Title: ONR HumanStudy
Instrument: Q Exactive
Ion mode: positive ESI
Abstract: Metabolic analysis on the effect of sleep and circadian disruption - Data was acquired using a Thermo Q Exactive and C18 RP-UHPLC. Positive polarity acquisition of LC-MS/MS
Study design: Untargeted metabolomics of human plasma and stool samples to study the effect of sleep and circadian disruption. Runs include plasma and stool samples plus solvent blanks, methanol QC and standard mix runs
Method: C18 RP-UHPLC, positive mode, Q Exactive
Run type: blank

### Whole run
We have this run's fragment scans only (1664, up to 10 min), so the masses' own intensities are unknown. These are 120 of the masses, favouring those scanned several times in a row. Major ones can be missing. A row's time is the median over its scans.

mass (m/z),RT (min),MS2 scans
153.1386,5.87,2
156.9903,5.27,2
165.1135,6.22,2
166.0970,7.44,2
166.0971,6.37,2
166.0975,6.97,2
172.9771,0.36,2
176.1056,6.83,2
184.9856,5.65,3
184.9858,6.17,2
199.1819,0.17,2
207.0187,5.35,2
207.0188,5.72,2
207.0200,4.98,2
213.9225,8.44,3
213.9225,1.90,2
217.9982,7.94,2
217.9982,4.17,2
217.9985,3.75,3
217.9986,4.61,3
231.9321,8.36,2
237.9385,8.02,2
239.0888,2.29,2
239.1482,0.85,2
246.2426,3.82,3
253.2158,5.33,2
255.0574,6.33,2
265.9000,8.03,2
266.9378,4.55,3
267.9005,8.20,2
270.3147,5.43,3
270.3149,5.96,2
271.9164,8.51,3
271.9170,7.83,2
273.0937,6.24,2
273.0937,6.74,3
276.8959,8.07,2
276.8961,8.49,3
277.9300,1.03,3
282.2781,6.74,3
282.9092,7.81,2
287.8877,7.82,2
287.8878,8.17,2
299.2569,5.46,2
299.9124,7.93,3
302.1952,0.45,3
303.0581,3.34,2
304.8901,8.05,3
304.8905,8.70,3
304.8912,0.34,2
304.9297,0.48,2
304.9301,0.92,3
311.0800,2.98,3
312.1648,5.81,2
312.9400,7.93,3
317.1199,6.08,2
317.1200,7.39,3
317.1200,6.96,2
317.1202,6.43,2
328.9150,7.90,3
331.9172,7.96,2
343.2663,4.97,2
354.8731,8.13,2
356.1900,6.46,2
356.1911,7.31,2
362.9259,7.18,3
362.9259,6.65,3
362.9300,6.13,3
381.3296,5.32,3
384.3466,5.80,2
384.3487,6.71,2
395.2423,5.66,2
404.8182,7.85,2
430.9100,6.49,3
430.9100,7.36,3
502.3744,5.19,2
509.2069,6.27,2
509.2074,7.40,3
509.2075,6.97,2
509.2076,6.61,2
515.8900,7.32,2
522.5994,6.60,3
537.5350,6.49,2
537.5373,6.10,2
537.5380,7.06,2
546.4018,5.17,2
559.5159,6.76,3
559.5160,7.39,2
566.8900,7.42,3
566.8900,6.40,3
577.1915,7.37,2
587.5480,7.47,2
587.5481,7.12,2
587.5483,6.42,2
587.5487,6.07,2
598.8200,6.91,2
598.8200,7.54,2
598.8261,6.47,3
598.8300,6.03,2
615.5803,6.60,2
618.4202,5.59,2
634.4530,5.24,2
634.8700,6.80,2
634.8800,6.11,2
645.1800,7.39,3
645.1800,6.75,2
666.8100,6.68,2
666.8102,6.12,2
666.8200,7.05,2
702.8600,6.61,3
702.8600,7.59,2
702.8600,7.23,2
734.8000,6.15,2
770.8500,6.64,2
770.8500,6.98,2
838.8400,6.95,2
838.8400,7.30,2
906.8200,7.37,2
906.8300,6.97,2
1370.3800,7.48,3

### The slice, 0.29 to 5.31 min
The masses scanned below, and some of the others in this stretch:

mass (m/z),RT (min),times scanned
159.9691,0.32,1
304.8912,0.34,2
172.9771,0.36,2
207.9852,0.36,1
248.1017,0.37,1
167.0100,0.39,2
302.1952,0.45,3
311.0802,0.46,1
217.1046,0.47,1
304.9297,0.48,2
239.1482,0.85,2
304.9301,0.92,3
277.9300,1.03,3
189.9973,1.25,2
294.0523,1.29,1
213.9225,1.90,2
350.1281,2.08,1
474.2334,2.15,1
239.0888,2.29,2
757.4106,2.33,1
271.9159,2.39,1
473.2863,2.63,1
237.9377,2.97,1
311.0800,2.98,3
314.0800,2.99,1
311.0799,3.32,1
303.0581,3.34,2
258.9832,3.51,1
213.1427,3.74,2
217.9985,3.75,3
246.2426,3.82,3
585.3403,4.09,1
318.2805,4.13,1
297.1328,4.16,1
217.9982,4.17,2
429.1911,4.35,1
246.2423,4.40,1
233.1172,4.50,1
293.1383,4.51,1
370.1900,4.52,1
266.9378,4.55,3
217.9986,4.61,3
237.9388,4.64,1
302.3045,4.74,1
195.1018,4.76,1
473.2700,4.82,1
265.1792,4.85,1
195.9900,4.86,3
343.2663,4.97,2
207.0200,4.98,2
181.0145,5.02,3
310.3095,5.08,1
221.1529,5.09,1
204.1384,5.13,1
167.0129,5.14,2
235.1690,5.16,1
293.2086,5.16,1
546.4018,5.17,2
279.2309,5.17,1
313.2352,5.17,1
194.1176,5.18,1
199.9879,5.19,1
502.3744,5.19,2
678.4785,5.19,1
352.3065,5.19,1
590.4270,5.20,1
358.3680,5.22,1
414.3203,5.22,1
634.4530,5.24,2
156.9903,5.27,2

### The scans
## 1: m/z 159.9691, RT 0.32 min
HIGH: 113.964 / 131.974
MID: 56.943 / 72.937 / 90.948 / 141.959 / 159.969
Reads as inorganic or metal-containing ion.

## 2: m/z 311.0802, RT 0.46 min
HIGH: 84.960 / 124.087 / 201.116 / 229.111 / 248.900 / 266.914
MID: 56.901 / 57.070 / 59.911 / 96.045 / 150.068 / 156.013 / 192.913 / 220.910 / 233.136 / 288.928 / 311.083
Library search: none. No formula scored well.

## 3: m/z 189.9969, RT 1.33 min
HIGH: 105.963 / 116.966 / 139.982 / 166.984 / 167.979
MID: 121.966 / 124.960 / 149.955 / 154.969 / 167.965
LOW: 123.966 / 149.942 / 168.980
Reads as inorganic or metal-containing ion.

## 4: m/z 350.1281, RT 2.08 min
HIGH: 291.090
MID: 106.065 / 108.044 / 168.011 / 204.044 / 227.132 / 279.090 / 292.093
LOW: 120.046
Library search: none. No formula scored well.

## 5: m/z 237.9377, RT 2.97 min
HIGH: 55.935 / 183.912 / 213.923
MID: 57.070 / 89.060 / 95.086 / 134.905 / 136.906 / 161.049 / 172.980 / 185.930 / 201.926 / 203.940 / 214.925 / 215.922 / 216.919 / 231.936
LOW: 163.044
Reads as inorganic or metal-containing ion.

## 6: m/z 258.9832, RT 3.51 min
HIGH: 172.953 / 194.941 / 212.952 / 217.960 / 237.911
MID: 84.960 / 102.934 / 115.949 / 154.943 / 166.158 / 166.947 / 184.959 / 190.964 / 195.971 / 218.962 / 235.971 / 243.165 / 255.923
Reads as inorganic or metal-containing ion.

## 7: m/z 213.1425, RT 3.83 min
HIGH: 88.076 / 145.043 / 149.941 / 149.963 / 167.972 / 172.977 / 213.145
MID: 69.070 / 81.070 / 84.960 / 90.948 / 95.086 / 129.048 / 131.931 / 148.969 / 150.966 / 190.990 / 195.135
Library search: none. No formula scored well.

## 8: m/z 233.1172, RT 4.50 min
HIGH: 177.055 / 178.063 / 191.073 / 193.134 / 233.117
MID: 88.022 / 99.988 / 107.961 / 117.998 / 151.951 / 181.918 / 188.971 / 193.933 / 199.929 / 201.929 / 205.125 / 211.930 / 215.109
Best ion formula, uncertain: C14H17O3+.

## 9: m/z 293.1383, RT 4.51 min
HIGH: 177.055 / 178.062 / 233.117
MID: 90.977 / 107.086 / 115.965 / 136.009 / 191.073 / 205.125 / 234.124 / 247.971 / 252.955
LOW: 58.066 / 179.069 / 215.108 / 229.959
C16H21O5+; most likely C16H20O5 as [M+H]+. No structure assigned.
Fragment ions:
- 234.124 = C14H18O3+•
- 233.117 = C14H17O3+ loss of C2H4O2
- 215.108 = C14H15O2+ loss of C2H6O3
- 178.062 = C10H10O3+•
- 177.055 = C10H9O3+
- 107.086 = C8H11+

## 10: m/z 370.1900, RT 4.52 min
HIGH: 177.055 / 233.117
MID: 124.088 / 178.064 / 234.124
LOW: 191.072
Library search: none. Tentative formulas, best first: C15H32NO7S+, score 0.29.

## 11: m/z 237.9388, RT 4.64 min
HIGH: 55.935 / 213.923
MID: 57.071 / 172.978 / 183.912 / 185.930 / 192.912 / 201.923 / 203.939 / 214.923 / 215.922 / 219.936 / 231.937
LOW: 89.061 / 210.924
Reads as inorganic or metal-containing ion.

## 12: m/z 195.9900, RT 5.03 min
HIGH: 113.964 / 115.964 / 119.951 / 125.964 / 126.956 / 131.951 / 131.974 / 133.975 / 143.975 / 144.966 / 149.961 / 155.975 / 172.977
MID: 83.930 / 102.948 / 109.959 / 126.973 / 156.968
Reads as inorganic or metal-containing ion.

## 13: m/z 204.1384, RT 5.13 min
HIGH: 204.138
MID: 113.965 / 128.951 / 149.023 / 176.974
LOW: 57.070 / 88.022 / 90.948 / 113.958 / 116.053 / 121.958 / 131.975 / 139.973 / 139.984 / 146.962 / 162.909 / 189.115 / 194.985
Best ion formula, uncertain: C13H18NO+. The call may need more than this one scan.

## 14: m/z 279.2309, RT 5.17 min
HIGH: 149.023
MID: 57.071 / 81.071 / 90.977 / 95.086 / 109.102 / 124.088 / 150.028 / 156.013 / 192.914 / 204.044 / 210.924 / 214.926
Best ion formula, uncertain: C18H31O2+. Some main peaks are unassigned, so the spectrum may be mixed.

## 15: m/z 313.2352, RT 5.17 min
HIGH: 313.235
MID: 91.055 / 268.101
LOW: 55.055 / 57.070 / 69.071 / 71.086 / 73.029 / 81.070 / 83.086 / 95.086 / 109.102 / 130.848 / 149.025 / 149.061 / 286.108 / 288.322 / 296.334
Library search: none. No formula scored well.

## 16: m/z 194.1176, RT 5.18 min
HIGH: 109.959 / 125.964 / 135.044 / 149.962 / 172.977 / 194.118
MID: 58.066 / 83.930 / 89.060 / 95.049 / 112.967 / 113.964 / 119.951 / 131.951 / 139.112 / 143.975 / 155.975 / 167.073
Best ion formula, uncertain: C11H16NO2+. Some main peaks are unassigned, so the spectrum may be mixed.

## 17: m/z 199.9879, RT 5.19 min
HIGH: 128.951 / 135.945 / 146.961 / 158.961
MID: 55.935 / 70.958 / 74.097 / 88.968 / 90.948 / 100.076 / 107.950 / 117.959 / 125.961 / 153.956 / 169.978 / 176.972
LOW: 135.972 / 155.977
Reads as inorganic or metal-containing ion.

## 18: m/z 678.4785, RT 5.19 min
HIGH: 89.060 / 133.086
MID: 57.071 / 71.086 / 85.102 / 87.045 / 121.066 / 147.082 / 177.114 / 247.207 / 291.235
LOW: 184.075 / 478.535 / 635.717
C35H68NO11+; most likely C35H64O11 as [M+NH4]+. No structure assigned.
Chance of each structure for C35H64O11 [M+NH4]+:
- CCCCCCCCCc1ccc(OCCOCCOCCOCCOCCOCCOCCOCCOCCOCCO)cc1, p=29%
- CCCCCCC(C)(C)c1ccc(OCCOCCOCCOCCOCCOCCOCCOCCOCCOCCO)cc1, p=14%
- CC(C)C(C)CC(C)(C)c1ccc(OCCOCCOCCOCCOCCOCCOCCOCCOCCOCCO)cc1, p=6%
- CC(C)CCCCCCc1ccc(OCCOCCOCCOCCOCCOCCOCCOCCOCCOCCO)cc1, p=3%
- none of these, p=48%
Fragment ions:
- 247.207 = C17H27O+
- 184.075 = C12H10NO+
- 133.086 = C6H13O3+
- 121.066 = C8H9O+
- 89.060 = C4H9O2+
- 87.045 = C4H7O2+
- 85.102 = C6H13+
- 71.086 = C5H11+
- 57.071 = C4H9+

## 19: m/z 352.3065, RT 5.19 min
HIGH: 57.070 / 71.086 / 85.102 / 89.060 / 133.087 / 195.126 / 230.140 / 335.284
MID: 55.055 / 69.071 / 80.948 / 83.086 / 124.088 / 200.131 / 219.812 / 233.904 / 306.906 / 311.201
Tentatively 2-[2-[2-(2-decoxyethoxy)ethoxy]ethoxy]ethanol, CCCCCCCCCCOCCOCCOCCOCCO or a related isomer (C18H38O5, [M+NH4]+). Likely class: Organooxygen compounds.
Fragment ions:
- 85.102 = C6H13+
- 83.086 = C6H11+
- 71.086 = C5H11+
- 69.071 = C5H9+
- 57.070 = C4H9+
- 55.055 = C4H7+

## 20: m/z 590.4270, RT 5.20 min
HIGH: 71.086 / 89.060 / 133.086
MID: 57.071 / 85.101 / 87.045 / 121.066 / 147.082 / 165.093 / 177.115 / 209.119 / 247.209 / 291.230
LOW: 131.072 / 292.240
Tentatively CCCCCCCCCc1ccc(OCCOCCOCCOCCOCCOCCOCCOCCO)cc1 or a related isomer (C31H56O9, [M+NH4]+). Likely class: Phenol ethers.
Chance of each structure for C31H56O9 [M+NH4]+:
- CCCCCCCCCc1ccc(OCCOCCOCCOCCOCCOCCOCCOCCO)cc1, p=42%
- CCCCCCC(C)(C)c1ccc(OCCOCCOCCOCCOCCOCCOCCOCCO)cc1, p=7%
- CCC(C)CCC(CC)c1ccc(OCCOCCOCCOCCOCCOCCOCCOCCO)cc1, p=3%
- none of these, p=48%
Fragment ions:
- 291.230 = C19H31O2+
- 87.045 = C4H7O2+
- 85.101 = C6H13+
- 71.086 = C5H11+
- 57.071 = C4H9+

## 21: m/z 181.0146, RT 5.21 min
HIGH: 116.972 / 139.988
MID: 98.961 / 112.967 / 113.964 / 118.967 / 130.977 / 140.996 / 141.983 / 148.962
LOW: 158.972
Reads as inorganic or metal-containing ion.

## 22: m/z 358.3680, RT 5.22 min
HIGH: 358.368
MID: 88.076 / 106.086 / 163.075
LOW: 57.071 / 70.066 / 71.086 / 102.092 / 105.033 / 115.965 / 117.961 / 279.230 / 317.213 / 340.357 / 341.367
Composition C22H48NO2+; not identified further.

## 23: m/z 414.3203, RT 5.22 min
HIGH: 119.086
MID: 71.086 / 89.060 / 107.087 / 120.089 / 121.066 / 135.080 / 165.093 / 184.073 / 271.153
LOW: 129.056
Best ion formula, uncertain: C23H44NO5+.
Fragment ions:
- 271.153 = C14H23O5+
- 135.080 = C9H11O+
- 119.086 = C9H11+
- 71.086 = C5H11+

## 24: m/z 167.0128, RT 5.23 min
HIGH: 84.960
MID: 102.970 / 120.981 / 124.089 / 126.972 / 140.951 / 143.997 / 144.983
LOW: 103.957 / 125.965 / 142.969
Reads as inorganic or metal-containing ion.

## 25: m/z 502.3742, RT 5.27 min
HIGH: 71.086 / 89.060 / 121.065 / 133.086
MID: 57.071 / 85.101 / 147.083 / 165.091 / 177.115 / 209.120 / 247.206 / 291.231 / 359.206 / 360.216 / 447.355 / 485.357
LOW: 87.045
C27H52NO7+; most likely C27H48O7 as [M+NH4]+. No structure assigned. Likely class: Benzene and substituted derivatives.
Chance of each structure for C27H48O7 [M+NH4]+:
- CCCCCCC(C)(C)c1ccc(OCCOCCOCCOCCOCCOCCO)cc1, p=21%
- CCCCCCCCCc1ccc(OCCOCCOCCOCCOCCOCCO)cc1, p=14%
- none of these, p=65%
Fragment ions:
- 359.206 = C18H31O7+
- 247.206 = C17H27O+
- 209.120 = C15H15N+•
- 165.091 = C10H13O2+
- 121.065 = C8H9O+
- 87.045 = C4H7O2+
- 85.101 = C6H13+
- 71.086 = C5H11+
- 57.071 = C4H9+

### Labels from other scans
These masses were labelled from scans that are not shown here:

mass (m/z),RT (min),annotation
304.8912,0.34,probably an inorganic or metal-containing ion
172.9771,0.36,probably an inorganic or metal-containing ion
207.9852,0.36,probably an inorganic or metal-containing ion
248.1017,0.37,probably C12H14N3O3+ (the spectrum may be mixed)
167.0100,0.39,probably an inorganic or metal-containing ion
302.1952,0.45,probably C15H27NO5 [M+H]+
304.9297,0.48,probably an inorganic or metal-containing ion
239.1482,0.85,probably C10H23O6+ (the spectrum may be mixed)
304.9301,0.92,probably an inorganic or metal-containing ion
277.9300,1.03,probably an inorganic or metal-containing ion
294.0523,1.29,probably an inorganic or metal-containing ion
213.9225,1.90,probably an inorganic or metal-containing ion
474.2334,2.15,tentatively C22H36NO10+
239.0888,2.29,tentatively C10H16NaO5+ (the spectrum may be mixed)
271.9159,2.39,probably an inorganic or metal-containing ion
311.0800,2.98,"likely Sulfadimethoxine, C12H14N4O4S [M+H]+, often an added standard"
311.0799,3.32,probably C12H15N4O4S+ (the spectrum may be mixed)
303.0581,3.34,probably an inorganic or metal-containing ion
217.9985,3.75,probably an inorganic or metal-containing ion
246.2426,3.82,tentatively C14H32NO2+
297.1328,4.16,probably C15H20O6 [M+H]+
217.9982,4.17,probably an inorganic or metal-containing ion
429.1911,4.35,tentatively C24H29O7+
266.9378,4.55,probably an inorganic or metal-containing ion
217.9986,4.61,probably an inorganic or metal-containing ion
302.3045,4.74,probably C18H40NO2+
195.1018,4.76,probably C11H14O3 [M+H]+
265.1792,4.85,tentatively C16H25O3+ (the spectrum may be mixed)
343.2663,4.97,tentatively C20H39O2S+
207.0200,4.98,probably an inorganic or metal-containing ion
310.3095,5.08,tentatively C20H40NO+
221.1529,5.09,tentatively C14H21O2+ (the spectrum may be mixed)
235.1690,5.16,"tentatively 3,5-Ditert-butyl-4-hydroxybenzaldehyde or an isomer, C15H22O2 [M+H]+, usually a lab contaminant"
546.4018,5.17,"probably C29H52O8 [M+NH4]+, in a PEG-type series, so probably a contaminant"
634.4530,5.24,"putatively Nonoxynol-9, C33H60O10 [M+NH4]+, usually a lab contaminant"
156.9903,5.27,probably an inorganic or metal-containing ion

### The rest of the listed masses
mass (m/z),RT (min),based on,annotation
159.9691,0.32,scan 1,probably an inorganic or metal-containing ion
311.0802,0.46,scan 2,not assigned
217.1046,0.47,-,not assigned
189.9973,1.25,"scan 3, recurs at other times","probably an inorganic or metal-containing ion (perhaps background, or a peak's tail)"
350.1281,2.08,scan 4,not assigned
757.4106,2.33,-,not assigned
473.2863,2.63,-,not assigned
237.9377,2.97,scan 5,probably an inorganic or metal-containing ion
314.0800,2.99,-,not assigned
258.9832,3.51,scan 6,probably an inorganic or metal-containing ion
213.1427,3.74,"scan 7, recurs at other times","not assigned (perhaps background, or a peak's tail)"
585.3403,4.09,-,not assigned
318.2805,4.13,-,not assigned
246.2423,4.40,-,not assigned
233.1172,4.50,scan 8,tentatively C14H17O3+
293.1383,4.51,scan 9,probably C16H20O5 [M+H]+
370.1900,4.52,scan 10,not assigned
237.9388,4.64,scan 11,probably an inorganic or metal-containing ion
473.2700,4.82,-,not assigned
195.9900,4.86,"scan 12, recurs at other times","probably an inorganic or metal-containing ion (perhaps background, or a peak's tail)"
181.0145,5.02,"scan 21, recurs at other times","probably an inorganic or metal-containing ion (perhaps background, or a peak's tail)"
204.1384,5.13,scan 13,tentatively C13H18NO+
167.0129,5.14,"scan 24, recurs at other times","probably an inorganic or metal-containing ion (perhaps background, or a peak's tail)"
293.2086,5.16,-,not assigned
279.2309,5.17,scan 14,tentatively C18H31O2+ (the spectrum may be mixed)
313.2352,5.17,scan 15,not assigned
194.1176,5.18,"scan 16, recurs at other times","tentatively C11H16NO2+ (the spectrum may be mixed) (perhaps background, or a peak's tail)"
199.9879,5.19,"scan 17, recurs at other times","probably an inorganic or metal-containing ion (perhaps background, or a peak's tail)"
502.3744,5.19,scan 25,"probably C27H48O7 [M+NH4]+, in a PEG-type series, so probably a contaminant"
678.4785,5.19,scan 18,"probably C35H64O11 [M+NH4]+, in a PEG-type series, so probably a contaminant"
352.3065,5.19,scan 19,"tentatively 2-[2-[2-(2-decoxyethoxy)ethoxy]ethoxy]ethanol or an isomer, C18H38O5 [M+NH4]+, usually a lab contaminant"
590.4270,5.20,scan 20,"tentatively CCCCCCCCCc1ccc(OCCOCCOCCOCCOCCOCCOCCOCCO)cc1 or an isomer, C31H56O9 [M+NH4]+, usually a lab contaminant"
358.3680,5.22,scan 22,probably C22H48NO2+
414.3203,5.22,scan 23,"tentatively C23H44NO5+, in a PEG-type series, so probably a contaminant"